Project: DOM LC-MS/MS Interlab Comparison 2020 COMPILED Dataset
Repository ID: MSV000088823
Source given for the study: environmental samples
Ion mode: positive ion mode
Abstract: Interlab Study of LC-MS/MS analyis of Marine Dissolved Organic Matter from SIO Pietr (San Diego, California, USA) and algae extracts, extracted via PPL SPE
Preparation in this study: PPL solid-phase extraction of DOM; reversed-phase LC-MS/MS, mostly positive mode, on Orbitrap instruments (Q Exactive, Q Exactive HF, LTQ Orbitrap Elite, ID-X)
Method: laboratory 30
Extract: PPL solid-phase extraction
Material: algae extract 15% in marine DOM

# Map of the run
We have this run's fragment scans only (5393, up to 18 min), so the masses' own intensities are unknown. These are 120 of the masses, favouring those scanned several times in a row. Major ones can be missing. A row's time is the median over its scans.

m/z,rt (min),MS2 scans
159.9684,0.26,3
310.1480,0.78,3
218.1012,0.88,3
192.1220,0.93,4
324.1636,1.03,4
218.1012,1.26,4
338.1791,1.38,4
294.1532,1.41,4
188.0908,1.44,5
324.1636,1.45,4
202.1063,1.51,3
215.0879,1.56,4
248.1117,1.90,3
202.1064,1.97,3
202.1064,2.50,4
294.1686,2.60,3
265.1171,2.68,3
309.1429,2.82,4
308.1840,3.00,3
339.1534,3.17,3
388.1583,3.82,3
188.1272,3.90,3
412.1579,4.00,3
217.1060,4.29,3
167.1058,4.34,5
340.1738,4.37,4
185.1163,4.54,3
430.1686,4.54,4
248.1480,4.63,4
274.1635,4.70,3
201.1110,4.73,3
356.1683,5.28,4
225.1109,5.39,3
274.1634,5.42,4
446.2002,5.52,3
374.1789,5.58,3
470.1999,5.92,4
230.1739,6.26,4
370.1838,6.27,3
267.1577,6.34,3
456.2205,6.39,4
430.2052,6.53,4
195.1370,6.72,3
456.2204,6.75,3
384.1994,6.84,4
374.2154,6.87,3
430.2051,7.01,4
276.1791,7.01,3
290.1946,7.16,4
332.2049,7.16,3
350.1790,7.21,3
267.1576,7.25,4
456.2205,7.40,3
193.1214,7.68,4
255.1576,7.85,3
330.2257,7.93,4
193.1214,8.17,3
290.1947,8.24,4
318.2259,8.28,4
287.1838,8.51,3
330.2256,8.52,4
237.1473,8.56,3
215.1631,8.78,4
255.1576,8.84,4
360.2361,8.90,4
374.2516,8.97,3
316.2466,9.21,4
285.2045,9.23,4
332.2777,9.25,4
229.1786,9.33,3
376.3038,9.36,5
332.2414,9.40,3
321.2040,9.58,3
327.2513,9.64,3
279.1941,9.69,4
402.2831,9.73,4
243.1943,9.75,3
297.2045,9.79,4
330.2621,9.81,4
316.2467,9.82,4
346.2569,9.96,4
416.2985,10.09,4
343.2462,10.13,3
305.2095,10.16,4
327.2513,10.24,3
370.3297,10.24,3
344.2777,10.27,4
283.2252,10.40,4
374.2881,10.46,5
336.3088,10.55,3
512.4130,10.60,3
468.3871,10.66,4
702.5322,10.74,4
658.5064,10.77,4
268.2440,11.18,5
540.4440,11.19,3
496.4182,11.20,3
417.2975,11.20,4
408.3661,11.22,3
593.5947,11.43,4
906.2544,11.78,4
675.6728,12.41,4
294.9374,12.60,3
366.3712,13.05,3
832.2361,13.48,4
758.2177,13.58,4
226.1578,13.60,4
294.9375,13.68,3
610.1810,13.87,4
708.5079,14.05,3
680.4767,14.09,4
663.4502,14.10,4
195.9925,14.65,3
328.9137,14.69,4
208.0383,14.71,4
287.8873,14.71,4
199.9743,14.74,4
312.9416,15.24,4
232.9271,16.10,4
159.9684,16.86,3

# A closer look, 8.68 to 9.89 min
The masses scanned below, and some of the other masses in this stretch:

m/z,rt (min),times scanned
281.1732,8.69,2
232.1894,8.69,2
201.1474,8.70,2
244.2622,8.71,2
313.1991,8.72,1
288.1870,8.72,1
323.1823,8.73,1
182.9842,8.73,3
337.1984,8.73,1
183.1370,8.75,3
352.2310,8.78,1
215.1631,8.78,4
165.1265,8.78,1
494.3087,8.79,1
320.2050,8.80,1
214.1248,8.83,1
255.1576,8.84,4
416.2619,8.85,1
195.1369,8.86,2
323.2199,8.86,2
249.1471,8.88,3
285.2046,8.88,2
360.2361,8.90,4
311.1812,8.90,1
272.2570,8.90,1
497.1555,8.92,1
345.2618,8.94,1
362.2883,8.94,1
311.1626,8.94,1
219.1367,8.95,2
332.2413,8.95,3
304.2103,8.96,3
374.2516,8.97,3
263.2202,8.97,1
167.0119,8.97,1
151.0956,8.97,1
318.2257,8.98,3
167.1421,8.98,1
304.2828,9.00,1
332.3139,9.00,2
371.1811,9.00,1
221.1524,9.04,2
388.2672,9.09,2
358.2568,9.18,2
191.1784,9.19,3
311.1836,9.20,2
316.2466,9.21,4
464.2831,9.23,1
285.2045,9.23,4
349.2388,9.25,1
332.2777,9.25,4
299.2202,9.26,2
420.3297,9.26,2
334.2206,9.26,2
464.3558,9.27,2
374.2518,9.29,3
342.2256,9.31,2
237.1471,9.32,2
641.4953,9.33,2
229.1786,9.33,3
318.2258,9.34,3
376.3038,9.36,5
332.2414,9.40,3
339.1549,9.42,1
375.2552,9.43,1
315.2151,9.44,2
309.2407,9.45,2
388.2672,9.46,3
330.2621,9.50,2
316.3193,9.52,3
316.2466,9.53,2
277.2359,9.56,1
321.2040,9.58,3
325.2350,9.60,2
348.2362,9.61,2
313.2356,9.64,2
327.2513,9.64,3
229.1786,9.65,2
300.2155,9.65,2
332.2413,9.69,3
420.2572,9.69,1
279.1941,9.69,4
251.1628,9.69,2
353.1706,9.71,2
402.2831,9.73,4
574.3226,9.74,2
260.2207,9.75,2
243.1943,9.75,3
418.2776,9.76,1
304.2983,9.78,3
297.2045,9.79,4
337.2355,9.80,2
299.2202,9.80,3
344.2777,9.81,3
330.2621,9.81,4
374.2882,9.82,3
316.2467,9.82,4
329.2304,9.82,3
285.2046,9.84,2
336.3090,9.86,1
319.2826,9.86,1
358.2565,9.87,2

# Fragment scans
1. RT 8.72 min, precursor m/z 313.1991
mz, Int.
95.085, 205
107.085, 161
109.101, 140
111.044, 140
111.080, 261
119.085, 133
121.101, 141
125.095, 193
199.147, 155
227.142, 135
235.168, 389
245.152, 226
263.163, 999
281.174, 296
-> Ion C17H29O5+, likely [M+H]+ of C17H28O5; structure open. Estimated probability 0.87.
Fragment ions:
  95.085 C7H11+
  107.085 C8H11+
  109.101 C8H13+
  111.044 C6H7O2+
  111.080 C7H11O+
  119.085 C9H11+
  121.101 C9H13+
  125.095 C8H13O+
  199.147 C15H19+
  227.142 C16H19O+
  235.168 C15H23O2+ (loss of C2H6O3)
  245.152 C16H21O2+
  263.163 C16H23O3+
  281.174 C16H25O4+ (loss of CH4O)

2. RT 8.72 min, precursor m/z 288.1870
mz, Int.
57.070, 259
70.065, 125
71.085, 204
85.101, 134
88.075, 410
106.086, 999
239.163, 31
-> By mass alone: 106.086 C4H12NO2+, 88.075 C4H10NO+, 85.101 C6H13+, 71.085 C5H11+, 70.065 C4H8N+, 57.070 C4H9+.

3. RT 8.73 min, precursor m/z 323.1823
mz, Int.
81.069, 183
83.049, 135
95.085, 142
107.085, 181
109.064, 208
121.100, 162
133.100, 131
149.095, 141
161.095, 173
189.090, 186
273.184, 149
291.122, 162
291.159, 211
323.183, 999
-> The ion is C18H27O5+. Estimated probability 1.00.
Fragment ions:
  81.069 C6H9+
  83.049 C5H7O+
  95.085 C7H11+
  107.085 C8H11+
  109.064 C7H9O+
  121.100 C9H13+
  133.100 C10H13+
  149.095 C10H13O+
  161.095 C11H13O+
  189.090 C12H13O2+
  323.183 C18H27O5+ precursor

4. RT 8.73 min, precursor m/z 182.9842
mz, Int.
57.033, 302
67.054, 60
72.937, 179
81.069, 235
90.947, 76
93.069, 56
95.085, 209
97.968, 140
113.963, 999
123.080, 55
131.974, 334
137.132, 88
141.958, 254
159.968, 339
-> Probably not a sample metabolite as such: iron adduct ion, FeC5H7N2O2+. This scan alone may not settle the call. Estimated probability 0.80.

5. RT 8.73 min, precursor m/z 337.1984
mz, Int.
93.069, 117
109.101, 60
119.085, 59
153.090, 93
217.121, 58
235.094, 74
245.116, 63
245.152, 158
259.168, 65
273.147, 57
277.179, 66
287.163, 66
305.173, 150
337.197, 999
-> Probably not a sample metabolite as such: calcium adduct ion, CaC13H33N2O5+. Estimated probability 0.53.

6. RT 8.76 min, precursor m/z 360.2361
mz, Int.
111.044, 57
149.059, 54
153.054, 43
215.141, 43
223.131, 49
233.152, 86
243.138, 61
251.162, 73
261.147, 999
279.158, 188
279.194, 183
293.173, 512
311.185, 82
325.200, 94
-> Ion C18H34NO6+, likely [M+NH4]+ of C18H30O6; structure open. Estimated probability 1.00.
Fragment ions:
  111.044 C6H7O2+
  149.059 C9H9O2+
  153.054 C8H9O3+
  215.141 C15H19O+
  233.152 C15H21O2+
  251.162 C15H23O3+
  261.147 C16H21O3+
  279.158 C16H23O4+
  279.194 C17H27O3+
  293.173 C17H25O4+

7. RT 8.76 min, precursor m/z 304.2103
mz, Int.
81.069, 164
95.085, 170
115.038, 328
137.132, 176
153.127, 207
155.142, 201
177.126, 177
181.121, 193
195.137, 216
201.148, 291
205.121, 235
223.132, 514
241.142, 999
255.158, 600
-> Ion C15H30NO5+, likely [M+NH4]+ of C15H26O5; structure open. Estimated probability 0.97.
Fragment ions:
  81.069 C6H9+
  95.085 C7H11+
  115.038 C5H7O3+
  137.132 C10H17+
  153.127 C10H17O+
  155.142 C10H19O+
  177.126 C12H17O+
  195.137 C12H19O2+
  201.148 C11H21O3+
  205.121 C13H17O2+
  223.132 C13H19O3+
  241.142 C13H21O4+
  255.158 C14H23O4+

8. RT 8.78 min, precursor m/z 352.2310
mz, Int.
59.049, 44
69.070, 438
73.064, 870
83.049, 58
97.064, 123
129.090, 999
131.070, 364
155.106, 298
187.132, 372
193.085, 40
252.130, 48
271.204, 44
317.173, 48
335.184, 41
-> Ion C16H34NO7+, likely [M+NH4]+ of C16H30O7; structure open. Estimated probability 0.90.
Fragment ions:
  59.049 C3H7O+
  69.070 C5H9+
  73.064 C4H9O+
  83.049 C5H7O+
  97.064 C6H9O+
  129.090 C7H13O2+
  131.070 C6H11O3+
  155.106 C9H15O2+
  187.132 C10H19O3+

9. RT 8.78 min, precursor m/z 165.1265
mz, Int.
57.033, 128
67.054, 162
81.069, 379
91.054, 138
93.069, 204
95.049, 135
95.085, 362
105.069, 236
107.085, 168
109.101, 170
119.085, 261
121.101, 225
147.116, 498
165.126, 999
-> The ion is C11H17O+. Possibly formed in the source. Estimated probability 1.00.
Fragment ions:
  57.033 C3H5O+
  67.054 C5H7+ (loss of C6H10O)
  81.069 C6H9+ (loss of C5H8O)
  91.054 C7H7+ (loss of C4H10O)
  93.069 C7H9+ (loss of C4H8O)
  95.049 C6H7O+ (loss of C5H10)
  95.085 C7H11+ (loss of C4H6O)
  105.069 C8H9+ (loss of C3H8O)
  107.085 C8H11+ (loss of C3H6O)
  109.101 C8H13+ (loss of C3H4O)
  119.085 C9H11+ (loss of C2H6O)
  121.101 C9H13+ (loss of C2H4O)
  147.116 C11H15+ (loss of H2O)
  165.126 C11H17O+ precursor

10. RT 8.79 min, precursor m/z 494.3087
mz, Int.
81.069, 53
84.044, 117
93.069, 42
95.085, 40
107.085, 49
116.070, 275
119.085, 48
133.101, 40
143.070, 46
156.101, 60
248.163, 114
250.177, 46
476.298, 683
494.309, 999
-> The ion is C27H44NO7+. Estimated probability 1.00.
Fragment ions:
  81.069 C6H9+
  84.044 C4H6NO+
  93.069 C7H9+
  95.085 C7H11+
  107.085 C8H11+
  116.070 C5H10NO2+
  119.085 C9H11+
  133.101 C10H13+
  143.070 C7H11O3+
  156.101 C8H14NO2+
  248.163 C15H22NO2+
  476.298 C27H42NO6+ (loss of H2O)
  494.309 C27H44NO7+ precursor

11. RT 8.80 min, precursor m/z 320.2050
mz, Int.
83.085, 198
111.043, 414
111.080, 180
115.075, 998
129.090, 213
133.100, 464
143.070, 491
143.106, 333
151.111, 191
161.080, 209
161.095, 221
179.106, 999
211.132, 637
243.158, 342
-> Ion C15H30NO6+, likely [M+NH4]+ of C15H26O6; structure open. Estimated probability 0.82.
Fragment ions:
  83.085 C6H11+
  111.043 C6H7O2+
  111.080 C7H11O+
  115.075 C6H11O2+
  129.090 C7H13O2+
  133.100 C10H13+
  143.070 C7H11O3+
  143.106 C8H15O2+
  151.111 C10H15O+
  161.080 C7H13O4+
  161.095 C11H13O+
  211.132 C12H19O3+
  243.158 C13H23O4+ (loss of C2H7NO2)

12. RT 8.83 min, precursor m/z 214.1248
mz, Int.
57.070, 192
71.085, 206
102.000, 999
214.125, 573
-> [M+H]+ of C11H19NOS, probably Octhilinone, CCCCCCCCn1sccc1=O. Estimated probability 0.73.
Fragment ions:
  57.070 C4H9+
  71.085 C5H11+
  102.000 C3H4NOS+
  214.125 C11H20NOS+ precursor
Candidates for C11H19NOS [M+H]+, with the chance of each:
  Octhilinone, CCCCCCCCn1sccc1=O (73%)
  other (27%)

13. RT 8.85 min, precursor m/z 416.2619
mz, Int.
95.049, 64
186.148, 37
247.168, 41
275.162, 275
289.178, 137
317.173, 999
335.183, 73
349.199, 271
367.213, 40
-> Ion C21H38NO7+, likely [M+NH4]+ of C21H34O7; structure open. Estimated probability 0.98.
Fragment ions:
  95.049 C6H7O+
  289.178 C18H25O3+
  317.173 C19H25O4+
  335.183 C19H27O5+
  349.199 C20H29O5+

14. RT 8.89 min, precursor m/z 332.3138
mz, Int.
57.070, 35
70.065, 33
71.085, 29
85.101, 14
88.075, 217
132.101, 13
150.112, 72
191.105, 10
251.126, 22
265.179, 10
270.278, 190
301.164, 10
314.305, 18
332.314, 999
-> Ion C19H42NO3+, likely [M+H]+ of C19H41NO3; structure open. Estimated probability 0.86.
Fragment ions:
  57.070 C4H9+
  70.065 C4H8N+
  71.085 C5H11+
  85.101 C6H13+
  88.075 C4H10NO+
  132.101 C6H14NO2+
  150.112 C6H16NO3+
  270.278 C17H36NO+ (loss of C2H6O2)
  332.314 C19H42NO3+ precursor
Candidates for C19H41NO3 [M+H]+, with the chance of each:
  CCCCCCCCCCCCCN(CCO)CCOCCO (in silico) (18%)
  other (82%)

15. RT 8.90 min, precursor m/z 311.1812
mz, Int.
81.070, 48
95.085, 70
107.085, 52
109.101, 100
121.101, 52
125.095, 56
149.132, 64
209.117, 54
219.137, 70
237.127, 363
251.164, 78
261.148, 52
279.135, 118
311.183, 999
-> Best ion formula, uncertain: C15H28NaO5+. Another ion of the same compound would help confirm this. Estimated probability 0.87.
Fragment ions:
  81.070 C6H9+
  95.085 C7H11+
  107.085 C8H11+
  109.101 C8H13+
  121.101 C9H13+
  125.095 C8H13O+
  149.132 C11H17+
  209.117 C12H17O3+
  219.137 C14H19O2+
  311.183 C15H28NaO5+ precursor

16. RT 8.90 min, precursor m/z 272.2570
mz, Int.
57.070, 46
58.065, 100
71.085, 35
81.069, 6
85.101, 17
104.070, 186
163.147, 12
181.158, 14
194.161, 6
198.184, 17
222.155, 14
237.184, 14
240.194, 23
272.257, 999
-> Tentatively 2-(Dodecyldimethylammonio)acetate, CCCCCCCCCCCC[N+](C)(C)CC(=O)[O-] or a related isomer (C16H33NO2, [M+H]+). Estimated probability 0.65. Likely class: Carboxylic acids and derivatives.
Fragment ions:
  57.070 C4H9+
  58.065 C3H8N+
  71.085 C5H11+
  85.101 C6H13+
  104.070 C4H10NO2+
  198.184 C12H24NO+ (loss of C4H10O)
  272.257 C16H34NO2+ precursor

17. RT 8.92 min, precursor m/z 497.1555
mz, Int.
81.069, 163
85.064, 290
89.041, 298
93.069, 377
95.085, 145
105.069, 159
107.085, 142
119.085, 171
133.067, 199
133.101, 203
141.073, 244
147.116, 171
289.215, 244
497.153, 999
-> By mass alone: 147.116 C11H15+, 133.101 C10H13+, 119.085 C9H11+, 107.085 C8H11+, 105.069 C8H9+, 95.085 C7H11+, 93.069 C7H9+, 85.064 C5H9O+, 81.069 C6H9+. Candidate ion formulas, none certain: C22H29N2O9S+ 0.11.

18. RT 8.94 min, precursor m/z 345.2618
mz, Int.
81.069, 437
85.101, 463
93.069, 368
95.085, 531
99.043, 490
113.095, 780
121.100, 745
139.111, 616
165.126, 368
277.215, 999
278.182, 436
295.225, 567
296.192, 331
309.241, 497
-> Tentatively the lipid FA 18:1;O3 methyl ester (C19H36O5, [M+H]+). Estimated probability 0.51.
Fragment ions:
  81.069 C6H9+
  85.101 C6H13+
  93.069 C7H9+
  95.085 C7H11+
  99.043 C5H7O2+
  113.095 C7H13O+
  121.100 C9H13+
  139.111 C9H15O+
  165.126 C11H17O+
  277.215 C18H29O2+
  295.225 C18H31O3+
  309.241 C19H33O3+ (loss of 2 H2O)

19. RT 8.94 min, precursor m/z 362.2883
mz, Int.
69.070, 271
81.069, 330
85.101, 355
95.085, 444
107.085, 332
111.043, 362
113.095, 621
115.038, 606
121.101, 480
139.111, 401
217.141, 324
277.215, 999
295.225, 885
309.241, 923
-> Elutes with scan 18, and together they fit one molecule, C19H36O5, as [M+H]+ there and [M+NH4]+ here. Tentatively the lipid FA 18:1;O3 methyl ester (C19H36O5, [M+NH4]+). Estimated probability 0.53.
Fragment ions:
  69.070 C5H9+
  81.069 C6H9+
  85.101 C6H13+
  95.085 C7H11+
  107.085 C8H11+
  111.043 C6H7O2+
  113.095 C7H13O+
  115.038 C5H7O3+
  121.101 C9H13+
  139.111 C9H15O+
  217.141 C11H21O4+
  277.215 C18H29O2+
  295.225 C18H31O3+
  309.241 C19H33O3+ (loss of 2 H2O + NH3)

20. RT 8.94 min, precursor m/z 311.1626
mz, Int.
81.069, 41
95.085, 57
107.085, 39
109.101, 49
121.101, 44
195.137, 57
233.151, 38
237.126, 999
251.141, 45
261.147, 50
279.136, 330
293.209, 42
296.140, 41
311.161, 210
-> The ion is C20H23O3+. Estimated probability 1.00.
Fragment ions:
  81.069 C6H9+
  95.085 C7H11+
  109.101 C8H13+
  121.101 C9H13+
  195.137 C12H19O2+
  237.126 C17H17O+ (loss of C3H6O2)
  251.141 C18H19O+ (loss of C2H4O2)
  261.147 C16H21O3+ (loss of C4H2)
  279.136 C19H19O2+ (loss of CH4O)
  311.161 C20H23O3+ precursor

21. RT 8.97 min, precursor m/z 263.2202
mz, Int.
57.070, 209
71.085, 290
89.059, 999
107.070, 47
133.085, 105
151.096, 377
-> Tentatively 2-[2-(2-octoxyethoxy)ethoxy]ethanol, CCCCCCCCOCCOCCOCCO (C14H30O4, [M+H]+). Estimated probability 0.59. Likely class: Organooxygen compounds.
Fragment ions:
  57.070 C4H9+
  71.085 C5H11+
  107.070 C4H11O3+
  151.096 C6H15O4+
Candidates for C14H30O4 [M+H]+, with the chance of each:
  2-[2-(2-octoxyethoxy)ethoxy]ethanol, CCCCCCCCOCCOCCOCCO (59%)
  2-[2-[2-(2-ethylhexoxy)ethoxy]ethoxy]ethanol, CCCCC(CC)COCCOCCOCCO (4%)
  other (37%)

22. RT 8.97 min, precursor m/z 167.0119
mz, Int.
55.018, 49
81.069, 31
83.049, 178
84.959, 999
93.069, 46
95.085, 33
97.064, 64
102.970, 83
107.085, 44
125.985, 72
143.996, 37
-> Likely inorganic or metal-containing ion. This scan alone may not settle the call. Estimated probability 0.78.

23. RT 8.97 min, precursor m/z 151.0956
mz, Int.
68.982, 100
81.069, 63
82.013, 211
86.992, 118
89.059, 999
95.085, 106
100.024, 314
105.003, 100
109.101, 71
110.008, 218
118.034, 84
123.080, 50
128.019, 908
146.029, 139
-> Tentatively Triethylene glycol, OCCOCCOCCO or a related isomer (C6H14O4, [M+H]+). Some main peaks are unassigned, so the spectrum may be mixed.

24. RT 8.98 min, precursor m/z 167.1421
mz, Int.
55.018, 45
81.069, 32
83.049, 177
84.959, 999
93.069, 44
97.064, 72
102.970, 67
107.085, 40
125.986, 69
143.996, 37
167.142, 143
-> The ion is C11H19O+. Possibly formed in the source. Some main peaks are unassigned, so the spectrum may be mixed.

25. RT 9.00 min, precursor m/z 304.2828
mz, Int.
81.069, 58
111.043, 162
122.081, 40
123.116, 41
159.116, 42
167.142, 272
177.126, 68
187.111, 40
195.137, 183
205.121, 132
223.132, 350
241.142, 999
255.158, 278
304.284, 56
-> The ion is C17H38NO3+. Another ion of the same compound would help confirm this. Some main peaks are unassigned, so the spectrum may be mixed.

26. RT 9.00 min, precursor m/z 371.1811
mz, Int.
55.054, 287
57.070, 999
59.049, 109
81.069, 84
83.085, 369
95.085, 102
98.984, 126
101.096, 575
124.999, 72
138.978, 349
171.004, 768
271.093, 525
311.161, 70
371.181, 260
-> Ion C15H32O8P+, likely [M+H]+ of C15H31O8P; structure open. Estimated probability 0.82.
Fragment ions:
  55.054 C4H7+
  57.070 C4H9+
  59.049 C3H7O+
  81.069 C6H9+
  83.085 C6H11+
  95.085 C7H11+
  98.984 H4O4P+
  101.096 C6H13O+
  124.999 C2H6O4P+
  138.978 C2H4O5P+
  171.004 C3H8O6P+
  271.093 C9H20O7P+
  371.181 C15H32O8P+ precursor
Candidates for C15H31O8P [M+H]+, with the chance of each:
  CCCCOCCOP(=O)(OCCOCCCC)OCC(=O)OC (in silico) (13%)
  other (87%)

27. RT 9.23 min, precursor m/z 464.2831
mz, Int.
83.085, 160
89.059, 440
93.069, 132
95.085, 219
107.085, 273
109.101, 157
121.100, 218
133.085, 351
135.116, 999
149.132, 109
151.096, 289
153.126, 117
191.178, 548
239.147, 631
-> Ion C22H42NO9+, likely [M+NH4]+ of C22H38O9; structure open. This scan alone may not settle the call. Estimated probability 0.87.
Fragment ions:
  83.085 C6H11+
  89.059 C4H9O2+
  93.069 C7H9+
  95.085 C7H11+
  107.085 C8H11+
  109.101 C8H13+
  121.100 C9H13+
  133.085 C6H13O3+
  135.116 C10H15+
  149.132 C11H17+
  151.096 C6H15O4+
  153.126 C10H17O+
  191.178 C14H23+
  239.147 C10H23O6+
Candidates for C22H38O9 [M+NH4]+, with the chance of each:
  COC(=O)CCCCCCCC(=O)OCC(O)COC(=O)CCCCCCCC(=O)O (in silico) (4%)
  COC(=O)CCCCCCCC(=O)OC(CO)COC(=O)CCCCCCCC(=O)O (in silico) (3%)
  COC(=O)CCCCCCCC(=O)OCC(CO)OC(=O)CCCCCCCC(=O)O (in silico) (3%)
  other (90%)

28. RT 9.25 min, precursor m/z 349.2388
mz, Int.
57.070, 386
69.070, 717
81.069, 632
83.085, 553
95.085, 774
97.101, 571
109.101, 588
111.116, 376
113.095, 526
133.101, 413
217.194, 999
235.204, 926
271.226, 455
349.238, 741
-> Best ion formula, uncertain: C18H37O4S+. Another ion of the same compound would help confirm this. Estimated probability 0.78.
Fragment ions:
  57.070 C4H9+
  69.070 C5H9+
  81.069 C6H9+
  83.085 C6H11+
  95.085 C7H11+
  97.101 C7H13+
  109.101 C8H13+
  111.116 C8H15+
  113.095 C7H13O+
  133.101 C10H13+
  217.194 C16H25+
  235.204 C16H27O+
  271.226 C16H31O3+ (loss of C2H6OS)
  349.238 C18H37O4S+ precursor

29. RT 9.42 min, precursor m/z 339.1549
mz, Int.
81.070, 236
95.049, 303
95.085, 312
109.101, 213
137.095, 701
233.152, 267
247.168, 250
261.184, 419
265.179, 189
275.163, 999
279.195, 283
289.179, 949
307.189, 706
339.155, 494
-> The ion is C19H24NaO4+. Another ion of the same compound would help confirm this. Estimated probability 0.90.
Fragment ions:
  81.070 C6H9+
  95.049 C6H7O+
  95.085 C7H11+
  109.101 C8H13+
  137.095 C9H13O+
  233.152 C15H21O2+
  247.168 C16H23O2+ (loss of C3HNaO2)
  275.163 C17H23O3+ (loss of C2HNaO)
  339.155 C19H24NaO4+ precursor

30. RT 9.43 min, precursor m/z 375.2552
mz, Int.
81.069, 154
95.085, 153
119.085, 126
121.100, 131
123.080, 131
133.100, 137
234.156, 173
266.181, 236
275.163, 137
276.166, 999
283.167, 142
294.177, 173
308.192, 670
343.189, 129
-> The ion is C19H36NO6+. What was isolated is the M+1 isotope of that ion.

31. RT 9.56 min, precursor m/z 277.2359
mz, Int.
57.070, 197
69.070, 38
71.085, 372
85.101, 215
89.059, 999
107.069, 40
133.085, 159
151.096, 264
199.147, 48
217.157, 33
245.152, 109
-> Ion C15H33O4+, likely [M+H]+ of C15H32O4; structure open. Estimated probability 0.99. Likely class: Organooxygen compounds.
Fragment ions:
  57.070 C4H9+
  71.085 C5H11+
  85.101 C6H13+
  151.096 C6H15O4+
Candidates for C15H32O4 [M+H]+, with the chance of each:
  2-[2-(2-nonoxyethoxy)ethoxy]ethanol, CCCCCCCCCOCCOCCOCCO (53%)
  other (47%)

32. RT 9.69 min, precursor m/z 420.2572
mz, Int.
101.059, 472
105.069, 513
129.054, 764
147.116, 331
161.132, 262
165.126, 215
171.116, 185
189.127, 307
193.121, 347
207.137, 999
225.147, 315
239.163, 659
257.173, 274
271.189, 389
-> Ion C20H38NO8+, likely [M+NH4]+ of C20H34O8; structure open. Estimated probability 0.97.
Fragment ions:
  101.059 C5H9O2+
  105.069 C8H9+
  129.054 C6H9O3+
  147.116 C11H15+
  161.132 C12H17+
  165.126 C11H17O+
  171.116 C13H15+
  189.127 C13H17O+
  193.121 C12H17O2+
  207.137 C13H19O2+
  225.147 C13H21O3+
  239.163 C14H23O3+
  257.173 C14H25O4+
  271.189 C15H27O4+

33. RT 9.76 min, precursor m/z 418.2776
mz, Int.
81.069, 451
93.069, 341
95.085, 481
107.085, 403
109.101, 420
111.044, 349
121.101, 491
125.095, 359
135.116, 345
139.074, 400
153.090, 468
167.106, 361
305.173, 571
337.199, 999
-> Ion C21H40NO7+, likely [M+NH4]+ of C21H36O7; structure open. Estimated probability 0.98.
Fragment ions:
  81.069 C6H9+
  93.069 C7H9+
  95.085 C7H11+
  107.085 C8H11+
  109.101 C8H13+
  111.044 C6H7O2+
  121.101 C9H13+
  125.095 C8H13O+
  135.116 C10H15+
  139.074 C8H11O2+
  153.090 C9H13O2+
  167.106 C10H15O2+
  305.173 C18H25O4+
  337.199 C19H29O5+

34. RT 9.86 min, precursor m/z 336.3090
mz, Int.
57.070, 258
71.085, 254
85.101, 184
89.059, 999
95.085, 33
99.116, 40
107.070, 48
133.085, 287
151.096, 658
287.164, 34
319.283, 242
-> Likely Triethylene Glycol Monododecyl Ether, CCCCCCCCCCCCOCCOCCOCCO or a close isomer (C18H38O4, [M+NH4]+). Estimated probability 0.70. Likely class: Organooxygen compounds.
Fragment ions:
  57.070 C4H9+
  71.085 C5H11+
  85.101 C6H13+
  99.116 C7H15+
  107.070 C4H11O3+
  151.096 C6H15O4+
  319.283 C18H39O4+ (loss of NH3)

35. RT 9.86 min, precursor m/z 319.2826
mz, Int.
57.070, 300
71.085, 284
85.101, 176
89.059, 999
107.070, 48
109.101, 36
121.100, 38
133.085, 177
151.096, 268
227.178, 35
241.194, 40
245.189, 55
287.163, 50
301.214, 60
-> Appears at about the same time as scan 34, and together they fit one molecule, C18H38O4, as [M+NH4]+ there and [M+H]+ here. So this ion is probably C18H39O4+.
Fragment ions:
  57.070 C4H9+
  71.085 C5H11+
  85.101 C6H13+
  107.070 C4H11O3+
  151.096 C6H15O4+

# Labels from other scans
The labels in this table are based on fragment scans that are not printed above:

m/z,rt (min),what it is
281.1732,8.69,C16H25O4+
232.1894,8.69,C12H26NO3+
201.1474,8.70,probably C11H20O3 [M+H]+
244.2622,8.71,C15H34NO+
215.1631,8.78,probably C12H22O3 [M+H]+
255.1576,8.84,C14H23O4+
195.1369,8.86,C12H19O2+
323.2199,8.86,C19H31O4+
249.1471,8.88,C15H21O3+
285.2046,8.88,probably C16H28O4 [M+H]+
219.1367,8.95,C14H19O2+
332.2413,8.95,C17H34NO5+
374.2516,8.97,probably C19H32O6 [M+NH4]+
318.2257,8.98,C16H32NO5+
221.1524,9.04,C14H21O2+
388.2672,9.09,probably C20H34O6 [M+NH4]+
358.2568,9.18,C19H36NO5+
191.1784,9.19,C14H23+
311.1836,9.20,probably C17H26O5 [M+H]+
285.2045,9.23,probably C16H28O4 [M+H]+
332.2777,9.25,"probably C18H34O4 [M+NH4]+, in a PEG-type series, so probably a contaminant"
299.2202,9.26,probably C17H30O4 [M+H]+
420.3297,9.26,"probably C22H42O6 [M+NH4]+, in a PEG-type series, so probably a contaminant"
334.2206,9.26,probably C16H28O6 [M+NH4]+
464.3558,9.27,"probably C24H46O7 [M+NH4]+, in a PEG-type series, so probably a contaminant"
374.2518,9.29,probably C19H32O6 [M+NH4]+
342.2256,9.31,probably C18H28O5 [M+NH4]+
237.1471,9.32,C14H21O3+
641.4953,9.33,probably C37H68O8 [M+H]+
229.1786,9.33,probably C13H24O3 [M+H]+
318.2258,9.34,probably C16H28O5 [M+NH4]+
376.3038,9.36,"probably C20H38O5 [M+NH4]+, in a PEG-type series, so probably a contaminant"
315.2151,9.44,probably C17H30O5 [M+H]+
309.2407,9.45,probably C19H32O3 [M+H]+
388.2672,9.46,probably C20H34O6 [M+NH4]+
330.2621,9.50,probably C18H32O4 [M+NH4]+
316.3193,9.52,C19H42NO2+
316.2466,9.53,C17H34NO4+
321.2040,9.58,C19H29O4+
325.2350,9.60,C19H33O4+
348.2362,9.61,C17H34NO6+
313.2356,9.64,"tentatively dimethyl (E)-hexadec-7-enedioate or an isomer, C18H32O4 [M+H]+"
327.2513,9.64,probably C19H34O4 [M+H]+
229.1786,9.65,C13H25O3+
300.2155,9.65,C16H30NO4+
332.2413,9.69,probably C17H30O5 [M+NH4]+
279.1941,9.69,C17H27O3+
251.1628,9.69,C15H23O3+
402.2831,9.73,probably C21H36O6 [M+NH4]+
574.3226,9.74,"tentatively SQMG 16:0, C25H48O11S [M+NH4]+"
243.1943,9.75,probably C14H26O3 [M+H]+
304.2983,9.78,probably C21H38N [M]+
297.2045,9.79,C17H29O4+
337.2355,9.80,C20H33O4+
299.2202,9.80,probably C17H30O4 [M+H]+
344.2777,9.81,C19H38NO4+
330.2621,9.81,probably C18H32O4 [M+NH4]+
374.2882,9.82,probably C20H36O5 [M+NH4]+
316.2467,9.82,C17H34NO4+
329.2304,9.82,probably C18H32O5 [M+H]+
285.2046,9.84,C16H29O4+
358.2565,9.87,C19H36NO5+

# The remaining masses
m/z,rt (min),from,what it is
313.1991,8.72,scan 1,probably C17H28O5 [M+H]+
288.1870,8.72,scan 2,unknown
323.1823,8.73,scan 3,C18H27O5+
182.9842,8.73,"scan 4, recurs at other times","probably an iron adduct ion (perhaps background, or a peak's tail)"
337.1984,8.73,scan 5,probably a calcium adduct ion
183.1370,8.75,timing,probably [M+H-H2O]+ of the molecule that gives 201.1474 (C11H20O3)
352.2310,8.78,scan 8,probably C16H30O7 [M+NH4]+
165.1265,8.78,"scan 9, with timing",probably [M+H-2H2O]+ of the molecule that gives 201.1474 (C11H20O3)
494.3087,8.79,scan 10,C27H44NO7+
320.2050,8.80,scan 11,probably C15H26O6 [M+NH4]+
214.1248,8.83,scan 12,"likely Octhilinone, C11H19NOS [M+H]+, usually a lab contaminant"
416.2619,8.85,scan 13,probably C21H34O7 [M+NH4]+
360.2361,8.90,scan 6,probably C18H30O6 [M+NH4]+
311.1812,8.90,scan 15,tentatively C15H28NaO5+
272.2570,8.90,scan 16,"tentatively 2-(Dodecyldimethylammonio)acetate or an isomer, C16H33NO2 [M+H]+, usually a lab contaminant"
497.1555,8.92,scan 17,unknown
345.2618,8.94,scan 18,"tentatively FA 18:1;O3 methyl ester, C19H36O5 [M+H]+"
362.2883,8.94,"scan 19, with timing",probably [M+NH4]+ of the molecule that gives 345.2618 (tentatively FA 18:1;O3 methyl ester)
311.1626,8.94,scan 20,C20H23O3+
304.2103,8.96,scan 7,probably C15H26O5 [M+NH4]+
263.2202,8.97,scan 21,"tentatively 2-[2-(2-octoxyethoxy)ethoxy]ethanol, C14H30O4 [M+H]+, usually a lab contaminant"
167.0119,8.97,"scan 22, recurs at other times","probably an inorganic or metal-containing ion (perhaps background, or a peak's tail)"
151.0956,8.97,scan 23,"tentatively Triethylene glycol or an isomer, C6H14O4 [M+H]+ (the spectrum may be mixed), usually a lab contaminant"
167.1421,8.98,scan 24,probably C11H19O+ (the spectrum may be mixed)
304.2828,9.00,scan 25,probably C17H38NO3+ (the spectrum may be mixed)
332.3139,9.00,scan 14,probably C19H41NO3 [M+H]+
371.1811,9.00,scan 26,probably C15H31O8P [M+H]+
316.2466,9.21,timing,probably [M+NH4]+ of the molecule that gives 299.2202 (C17H30O4)
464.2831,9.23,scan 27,probably C22H38O9 [M+NH4]+
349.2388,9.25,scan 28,tentatively C18H37O4S+
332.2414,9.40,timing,probably [M+NH4]+ of the molecule that gives 315.2151 (C17H30O5)
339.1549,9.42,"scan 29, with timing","probably C19H24NaO4+, though it may just be [M+K]+ of the molecule that gives 318.2258 (C16H28O5)"
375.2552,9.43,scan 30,perhaps an isotope peak of C19H36NO6+
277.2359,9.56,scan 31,probably C15H32O4 [M+H]+
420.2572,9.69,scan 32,probably C20H34O8 [M+NH4]+
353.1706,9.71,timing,probably [M+K]+ of the molecule that gives 332.2413 (C17H30O5)
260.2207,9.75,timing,probably [M+NH4]+ of the molecule that gives 243.1943 (C14H26O3)
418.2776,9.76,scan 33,probably C21H36O7 [M+NH4]+
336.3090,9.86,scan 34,"likely Triethylene Glycol Monododecyl Ether or an isomer, C18H38O4 [M+NH4]+, usually a lab contaminant"
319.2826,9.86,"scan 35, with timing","probably [M+H]+ of the molecule that gives 336.3090 (likely Triethylene Glycol Monododecyl Ether or an isomer), usually a lab contaminant"

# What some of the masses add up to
- At 8.70 min, 3 masses probably come from one molecule, C11H20O3: 201.1474 [M+H]+, 183.1370 [M+H-H2O]+ and 165.1265 [M+H-2H2O]+.
- At 8.94 min, 2 masses probably come from one molecule, tentatively FA 18:1;O3 methyl ester (C19H36O5): 345.2618 [M+H]+ and 362.2883 [M+NH4]+.
- At 9.26 min, 2 masses probably come from one molecule, C17H30O4: 299.2202 [M+H]+ and 316.2466 [M+NH4]+.
- At 9.44 min, 2 masses probably come from one molecule, C17H30O5: 315.2151 [M+H]+ and 332.2414 [M+NH4]+.
- At 9.69 min, 2 masses probably come from one molecule, C17H30O5: 332.2413 [M+NH4]+ and 353.1706 [M+K]+.
- At 9.75 min, 2 masses probably come from one molecule, C14H26O3: 243.1943 [M+H]+ and 260.2207 [M+NH4]+.
- At 9.86 min, 2 masses probably come from one molecule, likely Triethylene Glycol Monododecyl Ether or an isomer (C18H38O4), usually a lab contaminant: 336.3090 [M+NH4]+ and 319.2826 [M+H]+.